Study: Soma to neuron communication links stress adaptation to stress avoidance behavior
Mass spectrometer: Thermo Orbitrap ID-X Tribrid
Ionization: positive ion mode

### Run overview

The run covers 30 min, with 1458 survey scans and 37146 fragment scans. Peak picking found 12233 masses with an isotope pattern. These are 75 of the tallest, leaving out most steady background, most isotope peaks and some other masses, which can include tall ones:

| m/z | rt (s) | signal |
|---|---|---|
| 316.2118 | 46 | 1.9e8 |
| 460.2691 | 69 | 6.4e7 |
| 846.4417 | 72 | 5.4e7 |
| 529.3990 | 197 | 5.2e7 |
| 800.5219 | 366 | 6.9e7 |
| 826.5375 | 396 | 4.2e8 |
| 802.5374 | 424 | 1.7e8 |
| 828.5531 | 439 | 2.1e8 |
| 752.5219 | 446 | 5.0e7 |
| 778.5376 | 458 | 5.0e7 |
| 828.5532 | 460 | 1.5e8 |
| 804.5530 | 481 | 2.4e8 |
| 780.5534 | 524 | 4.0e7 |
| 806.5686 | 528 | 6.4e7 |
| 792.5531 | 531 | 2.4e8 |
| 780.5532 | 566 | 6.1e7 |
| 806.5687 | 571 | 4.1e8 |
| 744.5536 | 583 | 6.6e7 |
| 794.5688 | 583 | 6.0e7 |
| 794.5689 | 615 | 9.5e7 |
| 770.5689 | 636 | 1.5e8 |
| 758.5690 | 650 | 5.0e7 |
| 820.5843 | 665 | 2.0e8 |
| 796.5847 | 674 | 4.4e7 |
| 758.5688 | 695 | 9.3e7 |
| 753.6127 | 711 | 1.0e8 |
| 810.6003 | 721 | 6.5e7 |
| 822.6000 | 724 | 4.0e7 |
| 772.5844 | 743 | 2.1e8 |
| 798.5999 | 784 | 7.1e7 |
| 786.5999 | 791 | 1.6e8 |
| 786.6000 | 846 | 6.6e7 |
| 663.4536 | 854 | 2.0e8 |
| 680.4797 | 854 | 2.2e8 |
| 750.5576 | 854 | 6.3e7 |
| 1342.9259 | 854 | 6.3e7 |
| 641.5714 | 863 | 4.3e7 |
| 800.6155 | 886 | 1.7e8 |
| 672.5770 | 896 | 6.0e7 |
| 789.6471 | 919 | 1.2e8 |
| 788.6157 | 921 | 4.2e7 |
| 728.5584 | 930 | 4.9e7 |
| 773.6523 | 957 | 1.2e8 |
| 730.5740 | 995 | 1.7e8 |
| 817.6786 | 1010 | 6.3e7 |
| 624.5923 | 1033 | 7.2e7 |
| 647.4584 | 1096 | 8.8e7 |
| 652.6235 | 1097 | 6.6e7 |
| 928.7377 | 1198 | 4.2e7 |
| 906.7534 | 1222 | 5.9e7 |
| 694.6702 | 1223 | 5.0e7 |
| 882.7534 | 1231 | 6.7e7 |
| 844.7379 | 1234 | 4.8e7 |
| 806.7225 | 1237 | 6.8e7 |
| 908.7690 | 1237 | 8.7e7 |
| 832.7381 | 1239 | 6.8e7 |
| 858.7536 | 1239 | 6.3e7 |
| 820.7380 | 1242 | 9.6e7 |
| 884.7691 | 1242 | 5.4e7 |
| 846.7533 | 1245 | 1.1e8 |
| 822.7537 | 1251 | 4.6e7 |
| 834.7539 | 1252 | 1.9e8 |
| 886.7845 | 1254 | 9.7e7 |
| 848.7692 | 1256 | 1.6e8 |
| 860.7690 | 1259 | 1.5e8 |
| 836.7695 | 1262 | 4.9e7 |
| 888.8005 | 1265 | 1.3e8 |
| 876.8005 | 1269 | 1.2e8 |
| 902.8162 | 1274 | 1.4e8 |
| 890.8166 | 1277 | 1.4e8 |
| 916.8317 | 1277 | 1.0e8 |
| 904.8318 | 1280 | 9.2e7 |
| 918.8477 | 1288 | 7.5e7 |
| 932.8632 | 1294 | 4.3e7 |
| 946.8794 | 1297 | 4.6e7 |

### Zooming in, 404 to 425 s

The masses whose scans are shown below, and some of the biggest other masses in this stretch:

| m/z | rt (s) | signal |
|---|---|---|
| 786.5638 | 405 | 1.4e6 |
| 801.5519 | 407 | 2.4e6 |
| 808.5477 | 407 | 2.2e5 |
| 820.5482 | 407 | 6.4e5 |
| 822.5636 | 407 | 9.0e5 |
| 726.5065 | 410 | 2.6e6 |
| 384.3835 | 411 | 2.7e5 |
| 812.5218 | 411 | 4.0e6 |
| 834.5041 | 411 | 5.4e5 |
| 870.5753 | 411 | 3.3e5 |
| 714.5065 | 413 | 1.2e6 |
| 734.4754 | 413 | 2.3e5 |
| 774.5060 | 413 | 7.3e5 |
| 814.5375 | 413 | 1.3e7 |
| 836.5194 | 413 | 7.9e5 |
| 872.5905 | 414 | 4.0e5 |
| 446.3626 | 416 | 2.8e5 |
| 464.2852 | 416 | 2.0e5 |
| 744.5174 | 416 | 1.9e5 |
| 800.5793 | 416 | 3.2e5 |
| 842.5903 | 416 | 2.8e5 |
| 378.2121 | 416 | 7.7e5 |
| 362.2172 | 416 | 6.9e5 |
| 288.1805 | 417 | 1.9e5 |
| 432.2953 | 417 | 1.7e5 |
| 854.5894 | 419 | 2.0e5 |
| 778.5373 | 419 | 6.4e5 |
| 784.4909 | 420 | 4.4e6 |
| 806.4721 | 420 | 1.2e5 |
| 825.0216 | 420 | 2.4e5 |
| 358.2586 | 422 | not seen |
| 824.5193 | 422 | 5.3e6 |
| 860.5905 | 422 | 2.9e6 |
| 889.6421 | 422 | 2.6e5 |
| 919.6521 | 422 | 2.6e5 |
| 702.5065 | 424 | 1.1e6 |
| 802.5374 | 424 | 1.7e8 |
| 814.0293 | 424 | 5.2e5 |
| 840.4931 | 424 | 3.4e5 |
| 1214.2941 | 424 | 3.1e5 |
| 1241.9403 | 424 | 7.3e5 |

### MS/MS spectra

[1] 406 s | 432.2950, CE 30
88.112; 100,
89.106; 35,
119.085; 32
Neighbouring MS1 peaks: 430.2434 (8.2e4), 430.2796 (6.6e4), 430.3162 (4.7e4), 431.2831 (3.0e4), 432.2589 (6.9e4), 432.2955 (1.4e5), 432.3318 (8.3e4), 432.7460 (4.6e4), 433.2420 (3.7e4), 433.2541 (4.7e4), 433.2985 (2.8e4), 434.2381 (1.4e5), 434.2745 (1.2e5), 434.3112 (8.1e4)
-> Best ion formula, uncertain: C22H42NO7+. This scan alone may not settle the call. The spectrum may be mixed.
Peak assignments:
88.112: C5H14N+
119.085: C9H11+

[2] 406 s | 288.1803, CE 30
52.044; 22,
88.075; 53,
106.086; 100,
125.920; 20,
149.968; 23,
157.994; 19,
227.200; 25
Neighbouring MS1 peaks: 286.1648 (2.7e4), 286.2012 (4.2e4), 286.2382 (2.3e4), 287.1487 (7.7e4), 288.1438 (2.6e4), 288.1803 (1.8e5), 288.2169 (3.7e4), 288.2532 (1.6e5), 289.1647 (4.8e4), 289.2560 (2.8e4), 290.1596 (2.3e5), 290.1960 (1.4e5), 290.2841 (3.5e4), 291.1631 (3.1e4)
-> Composition C14H26NO5+; not identified further. This scan alone may not settle the call. The spectrum may be mixed.
Peak assignments:
88.075: C4H10NO+
106.086: C4H12NO2+

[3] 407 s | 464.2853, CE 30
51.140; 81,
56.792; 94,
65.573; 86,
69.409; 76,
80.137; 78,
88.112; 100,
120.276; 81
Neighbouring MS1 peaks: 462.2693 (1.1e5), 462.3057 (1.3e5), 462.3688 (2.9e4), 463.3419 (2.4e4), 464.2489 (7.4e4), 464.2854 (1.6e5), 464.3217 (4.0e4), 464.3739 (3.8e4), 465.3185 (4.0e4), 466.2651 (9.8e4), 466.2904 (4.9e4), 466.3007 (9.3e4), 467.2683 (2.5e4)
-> Best ion formula, uncertain: C22H42NO9+. Another ion of the same compound would help confirm this. Much of the strong signal is not assigned to this ion.

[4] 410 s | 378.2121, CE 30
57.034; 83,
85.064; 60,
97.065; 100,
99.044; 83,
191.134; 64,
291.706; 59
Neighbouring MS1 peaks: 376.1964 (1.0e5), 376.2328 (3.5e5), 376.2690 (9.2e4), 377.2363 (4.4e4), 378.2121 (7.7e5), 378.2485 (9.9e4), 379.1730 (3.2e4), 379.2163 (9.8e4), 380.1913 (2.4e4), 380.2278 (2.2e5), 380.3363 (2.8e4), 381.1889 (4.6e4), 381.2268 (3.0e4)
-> Likely formula C17H28O8 ([M+NH4]+, ion C17H32NO8+). This scan alone may not settle the call.
Peak assignments:
57.034: C3H5O+
85.064: C5H9O+
97.065: C6H9O+
99.044: C5H7O2+
Possible structures for C17H28O8 [M+NH4]+ (probability):
C(OCC(COCC1CO1)(COCC1CO1)COCC1CO1)C1CO1 0.34
CCC(=O)OCC(COC(=O)CC)(COC(=O)CC)COC(=O)CC 0.05
something else 0.61

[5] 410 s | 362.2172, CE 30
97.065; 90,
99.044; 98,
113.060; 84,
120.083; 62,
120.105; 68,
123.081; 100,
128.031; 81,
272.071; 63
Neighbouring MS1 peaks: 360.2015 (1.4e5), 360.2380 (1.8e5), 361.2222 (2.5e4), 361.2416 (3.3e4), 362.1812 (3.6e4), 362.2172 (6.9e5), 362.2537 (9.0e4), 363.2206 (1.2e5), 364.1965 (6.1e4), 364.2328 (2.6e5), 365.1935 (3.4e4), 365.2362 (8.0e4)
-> Best ion formula, uncertain: C17H32NO7+. This scan alone may not settle the call.
Peak assignments:
97.065: C6H9O+
99.044: C5H7O2+
113.060: C6H9O2+
123.081: C8H11O+
Possible structures for C17H28O7 [M+NH4]+ (probability):
[6-oxo-6-(2-prop-2-enoyloxyethoxy)hexyl] 6-hydroxyhexanoate, C=CC(=O)OCCOC(=O)CCCCCOC(=O)CCCCCO 0.13
something else 0.87

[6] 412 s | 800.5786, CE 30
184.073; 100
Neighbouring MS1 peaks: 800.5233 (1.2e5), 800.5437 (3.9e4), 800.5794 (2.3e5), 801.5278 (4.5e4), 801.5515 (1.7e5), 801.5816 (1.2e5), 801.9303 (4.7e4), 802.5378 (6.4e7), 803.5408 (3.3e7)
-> Best ion formula, uncertain: C44H83NO9P+. Likely class: Glycerophospholipids.
Peak assignments:
184.073: C5H15NO4P+

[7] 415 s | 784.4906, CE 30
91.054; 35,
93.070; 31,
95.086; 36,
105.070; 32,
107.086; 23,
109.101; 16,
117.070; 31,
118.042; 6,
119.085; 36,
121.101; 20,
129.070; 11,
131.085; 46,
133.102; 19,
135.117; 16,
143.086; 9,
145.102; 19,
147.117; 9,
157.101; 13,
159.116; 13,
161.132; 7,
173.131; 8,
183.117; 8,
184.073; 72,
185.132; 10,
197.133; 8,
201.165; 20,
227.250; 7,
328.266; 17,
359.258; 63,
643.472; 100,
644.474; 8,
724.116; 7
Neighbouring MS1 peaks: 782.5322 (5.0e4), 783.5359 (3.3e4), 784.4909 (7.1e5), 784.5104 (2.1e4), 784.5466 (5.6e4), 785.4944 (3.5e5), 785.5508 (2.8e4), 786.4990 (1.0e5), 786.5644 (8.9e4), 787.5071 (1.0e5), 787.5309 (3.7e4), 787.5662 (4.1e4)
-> Composition C45H71NO8P+; not identified further. Likely class: Glycerophospholipids.
Peak assignments:
91.054: C7H7+
93.070: C7H9+
95.086: C7H11+
105.070: C8H9+
107.086: C8H11+
109.101: C8H13+
117.070: C9H9+
119.085: C9H11+
121.101: C9H13+
129.070: C10H9+
131.085: C10H11+
133.102: C10H13+
135.117: C10H15+
143.086: C11H11+
145.102: C11H13+
147.117: C11H15+
157.101: C12H13+
159.116: C12H15+
161.132: C12H17+
183.117: C14H15+
184.073: C5H15NO4P+
185.132: C14H17+
197.133: C15H17+
359.258: C23H35O3+
643.472: C43H63O4+

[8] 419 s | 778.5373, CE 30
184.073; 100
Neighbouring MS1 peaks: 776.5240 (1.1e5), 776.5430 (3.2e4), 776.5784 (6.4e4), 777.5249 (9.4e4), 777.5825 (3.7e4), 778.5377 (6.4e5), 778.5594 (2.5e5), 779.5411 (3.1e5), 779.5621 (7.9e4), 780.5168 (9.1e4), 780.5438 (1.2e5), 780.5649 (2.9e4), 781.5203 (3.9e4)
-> Fragments are those of a phosphatidylcholine. Mass fits PC 36:6, C44H76NO8P, as [M+H]+. Sum composition; the individual chains are not resolved.
Peak assignments:
184.073: C5H15NO4P+

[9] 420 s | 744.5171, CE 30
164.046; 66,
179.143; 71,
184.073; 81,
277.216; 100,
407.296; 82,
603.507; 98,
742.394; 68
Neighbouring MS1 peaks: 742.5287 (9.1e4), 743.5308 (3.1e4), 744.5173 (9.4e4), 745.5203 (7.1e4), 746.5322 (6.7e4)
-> Best ion formula, uncertain: C40H75NO9P+. Likely class: Glycerophospholipids.
Peak assignments:
164.046: C5H11NO3P+
179.143: C12H19O+
184.073: C5H15NO4P+
277.216: C18H29O2+

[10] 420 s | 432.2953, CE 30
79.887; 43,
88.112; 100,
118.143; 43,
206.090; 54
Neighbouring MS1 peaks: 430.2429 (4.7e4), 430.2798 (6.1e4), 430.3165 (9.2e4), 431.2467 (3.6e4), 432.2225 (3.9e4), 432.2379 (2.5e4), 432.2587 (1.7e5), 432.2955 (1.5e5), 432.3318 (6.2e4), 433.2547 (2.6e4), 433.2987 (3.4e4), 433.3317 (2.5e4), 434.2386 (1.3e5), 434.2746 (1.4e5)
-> Best ion formula, uncertain: C22H42NO7+. This scan alone may not settle the call. Much of the strong signal is not assigned to this ion. The spectrum may be mixed.

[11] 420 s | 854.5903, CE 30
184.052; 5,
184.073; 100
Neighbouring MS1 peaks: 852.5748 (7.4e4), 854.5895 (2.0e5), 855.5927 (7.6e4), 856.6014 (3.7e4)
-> Probably PS 41:4, C47H84NO10P, as [M+H]+. This scan alone may not settle the call.
Peak assignments:
184.073: C5H15NO4P+

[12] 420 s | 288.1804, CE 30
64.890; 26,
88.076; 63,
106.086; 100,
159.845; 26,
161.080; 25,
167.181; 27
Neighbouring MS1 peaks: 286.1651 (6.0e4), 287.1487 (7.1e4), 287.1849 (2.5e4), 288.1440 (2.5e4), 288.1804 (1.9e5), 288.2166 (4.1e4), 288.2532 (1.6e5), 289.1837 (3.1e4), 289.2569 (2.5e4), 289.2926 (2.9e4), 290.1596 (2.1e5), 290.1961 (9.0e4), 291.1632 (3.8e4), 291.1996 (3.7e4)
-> Best ion formula, uncertain: C14H26NO5+. The spectrum may be mixed.
Peak assignments:
88.076: C4H10NO+
106.086: C4H12NO2+
161.080: C7H13O4+

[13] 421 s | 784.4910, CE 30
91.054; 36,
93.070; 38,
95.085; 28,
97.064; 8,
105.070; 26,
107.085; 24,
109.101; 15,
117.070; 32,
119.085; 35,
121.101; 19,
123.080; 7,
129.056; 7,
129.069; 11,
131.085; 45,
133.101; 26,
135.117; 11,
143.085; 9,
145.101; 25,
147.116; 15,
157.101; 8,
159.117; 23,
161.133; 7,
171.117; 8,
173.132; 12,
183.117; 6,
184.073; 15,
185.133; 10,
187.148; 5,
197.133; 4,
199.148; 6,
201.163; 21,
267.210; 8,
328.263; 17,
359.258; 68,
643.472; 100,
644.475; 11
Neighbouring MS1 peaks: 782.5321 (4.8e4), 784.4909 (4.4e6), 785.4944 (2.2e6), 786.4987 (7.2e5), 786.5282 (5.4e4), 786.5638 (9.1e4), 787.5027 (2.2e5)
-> Composition C45H71NO8P+; not identified further. Likely class: Glycerophospholipids.
Peak assignments:
91.054: C7H7+
93.070: C7H9+
95.085: C7H11+
97.064: C6H9O+
105.070: C8H9+
107.085: C8H11+
109.101: C8H13+
117.070: C9H9+
119.085: C9H11+
121.101: C9H13+
123.080: C8H11O+
129.069: C10H9+
131.085: C10H11+
133.101: C10H13+
135.117: C10H15+
143.085: C11H11+
145.101: C11H13+
147.116: C11H15+
157.101: C12H13+
159.117: C12H15+
161.133: C12H17+
171.117: C13H15+
173.132: C13H17+
183.117: C14H15+
184.073: C5H15NO4P+
185.133: C14H17+
187.148: C14H19+
199.148: C15H19+
201.163: C15H21+
267.210: C20H27+
328.263: C22H34NO+
359.258: C23H35O3+
643.472: C43H63O4+

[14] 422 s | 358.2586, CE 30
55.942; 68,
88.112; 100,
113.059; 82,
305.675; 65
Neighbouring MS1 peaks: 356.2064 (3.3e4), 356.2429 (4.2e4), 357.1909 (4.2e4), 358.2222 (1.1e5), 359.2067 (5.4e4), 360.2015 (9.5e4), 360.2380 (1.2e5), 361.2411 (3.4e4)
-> Best ion formula, uncertain: C19H36NO5+.
Peak assignments:
88.112: C5H14N+
113.059: C6H9O2+

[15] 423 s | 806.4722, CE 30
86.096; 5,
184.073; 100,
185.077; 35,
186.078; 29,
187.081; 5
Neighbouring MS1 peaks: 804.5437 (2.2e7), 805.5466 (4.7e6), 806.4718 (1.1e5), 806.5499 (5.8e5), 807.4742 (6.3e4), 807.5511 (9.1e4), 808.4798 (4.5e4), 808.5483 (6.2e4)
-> Composition C45H70NNaO8P+; not identified further. Likely class: Glycerophospholipids. Another ion of the same compound would help confirm this.
Peak assignments:
86.096: C5H12N+

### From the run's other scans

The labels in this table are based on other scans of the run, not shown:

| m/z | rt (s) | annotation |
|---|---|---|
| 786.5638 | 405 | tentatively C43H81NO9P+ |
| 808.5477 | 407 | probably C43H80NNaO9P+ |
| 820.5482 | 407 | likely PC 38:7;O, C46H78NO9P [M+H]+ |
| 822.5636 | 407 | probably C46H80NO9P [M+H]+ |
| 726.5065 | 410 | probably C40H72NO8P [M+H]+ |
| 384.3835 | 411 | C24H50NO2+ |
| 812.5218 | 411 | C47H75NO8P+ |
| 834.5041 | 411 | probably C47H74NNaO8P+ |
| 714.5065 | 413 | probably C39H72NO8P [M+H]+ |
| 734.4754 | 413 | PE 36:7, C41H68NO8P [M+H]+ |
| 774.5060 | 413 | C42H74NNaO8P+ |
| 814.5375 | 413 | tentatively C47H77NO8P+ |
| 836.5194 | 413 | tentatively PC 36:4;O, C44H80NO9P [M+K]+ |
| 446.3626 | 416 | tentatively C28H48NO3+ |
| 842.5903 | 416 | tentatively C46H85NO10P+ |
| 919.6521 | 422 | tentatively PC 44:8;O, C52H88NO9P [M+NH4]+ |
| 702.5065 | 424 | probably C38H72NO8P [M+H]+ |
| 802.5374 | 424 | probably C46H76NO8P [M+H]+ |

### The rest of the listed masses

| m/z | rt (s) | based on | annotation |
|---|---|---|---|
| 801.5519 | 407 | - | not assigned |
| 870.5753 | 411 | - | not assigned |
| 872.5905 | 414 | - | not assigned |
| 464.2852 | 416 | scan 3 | tentatively C22H42NO9+ (the spectrum may be mixed) |
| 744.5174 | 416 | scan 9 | tentatively C40H75NO9P+ |
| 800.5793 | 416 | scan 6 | tentatively C44H83NO9P+ |
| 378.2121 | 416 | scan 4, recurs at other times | probably C17H28O8 [M+NH4]+ (perhaps background, or a peak's tail) |
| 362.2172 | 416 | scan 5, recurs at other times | tentatively C17H32NO7+ (perhaps background, or a peak's tail) |
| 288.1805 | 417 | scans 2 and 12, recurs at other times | probably C14H26NO5+ (the spectrum may be mixed) (perhaps background, or a peak's tail) |
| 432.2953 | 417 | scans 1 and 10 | tentatively C22H42NO7+ (the spectrum may be mixed) |
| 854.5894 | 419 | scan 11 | likely PS 41:4, C47H84NO10P [M+H]+ |
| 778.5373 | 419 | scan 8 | PC 36:6, C44H76NO8P [M+H]+ |
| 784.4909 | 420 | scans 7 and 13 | C45H71NO8P+ |
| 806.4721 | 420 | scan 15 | probably C45H70NNaO8P+ |
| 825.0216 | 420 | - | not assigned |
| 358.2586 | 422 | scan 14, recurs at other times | tentatively C19H36NO5+ (not in the survey scan, so doubtful) (perhaps background, or a peak's tail) |
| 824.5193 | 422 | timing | probably [M+Na]+ of the molecule that gives 802.5374 (C46H76NO8P) |
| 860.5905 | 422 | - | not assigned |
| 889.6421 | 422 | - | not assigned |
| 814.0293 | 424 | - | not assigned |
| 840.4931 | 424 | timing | probably [M+K]+ of the molecule that gives 802.5374 (C46H76NO8P) |
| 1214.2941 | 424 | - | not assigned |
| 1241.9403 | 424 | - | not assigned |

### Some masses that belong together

- At 424 s, 3 masses probably come from one molecule, C46H76NO8P: 802.5374 [M+H]+, 824.5193 [M+Na]+ and 840.4931 [M+K]+.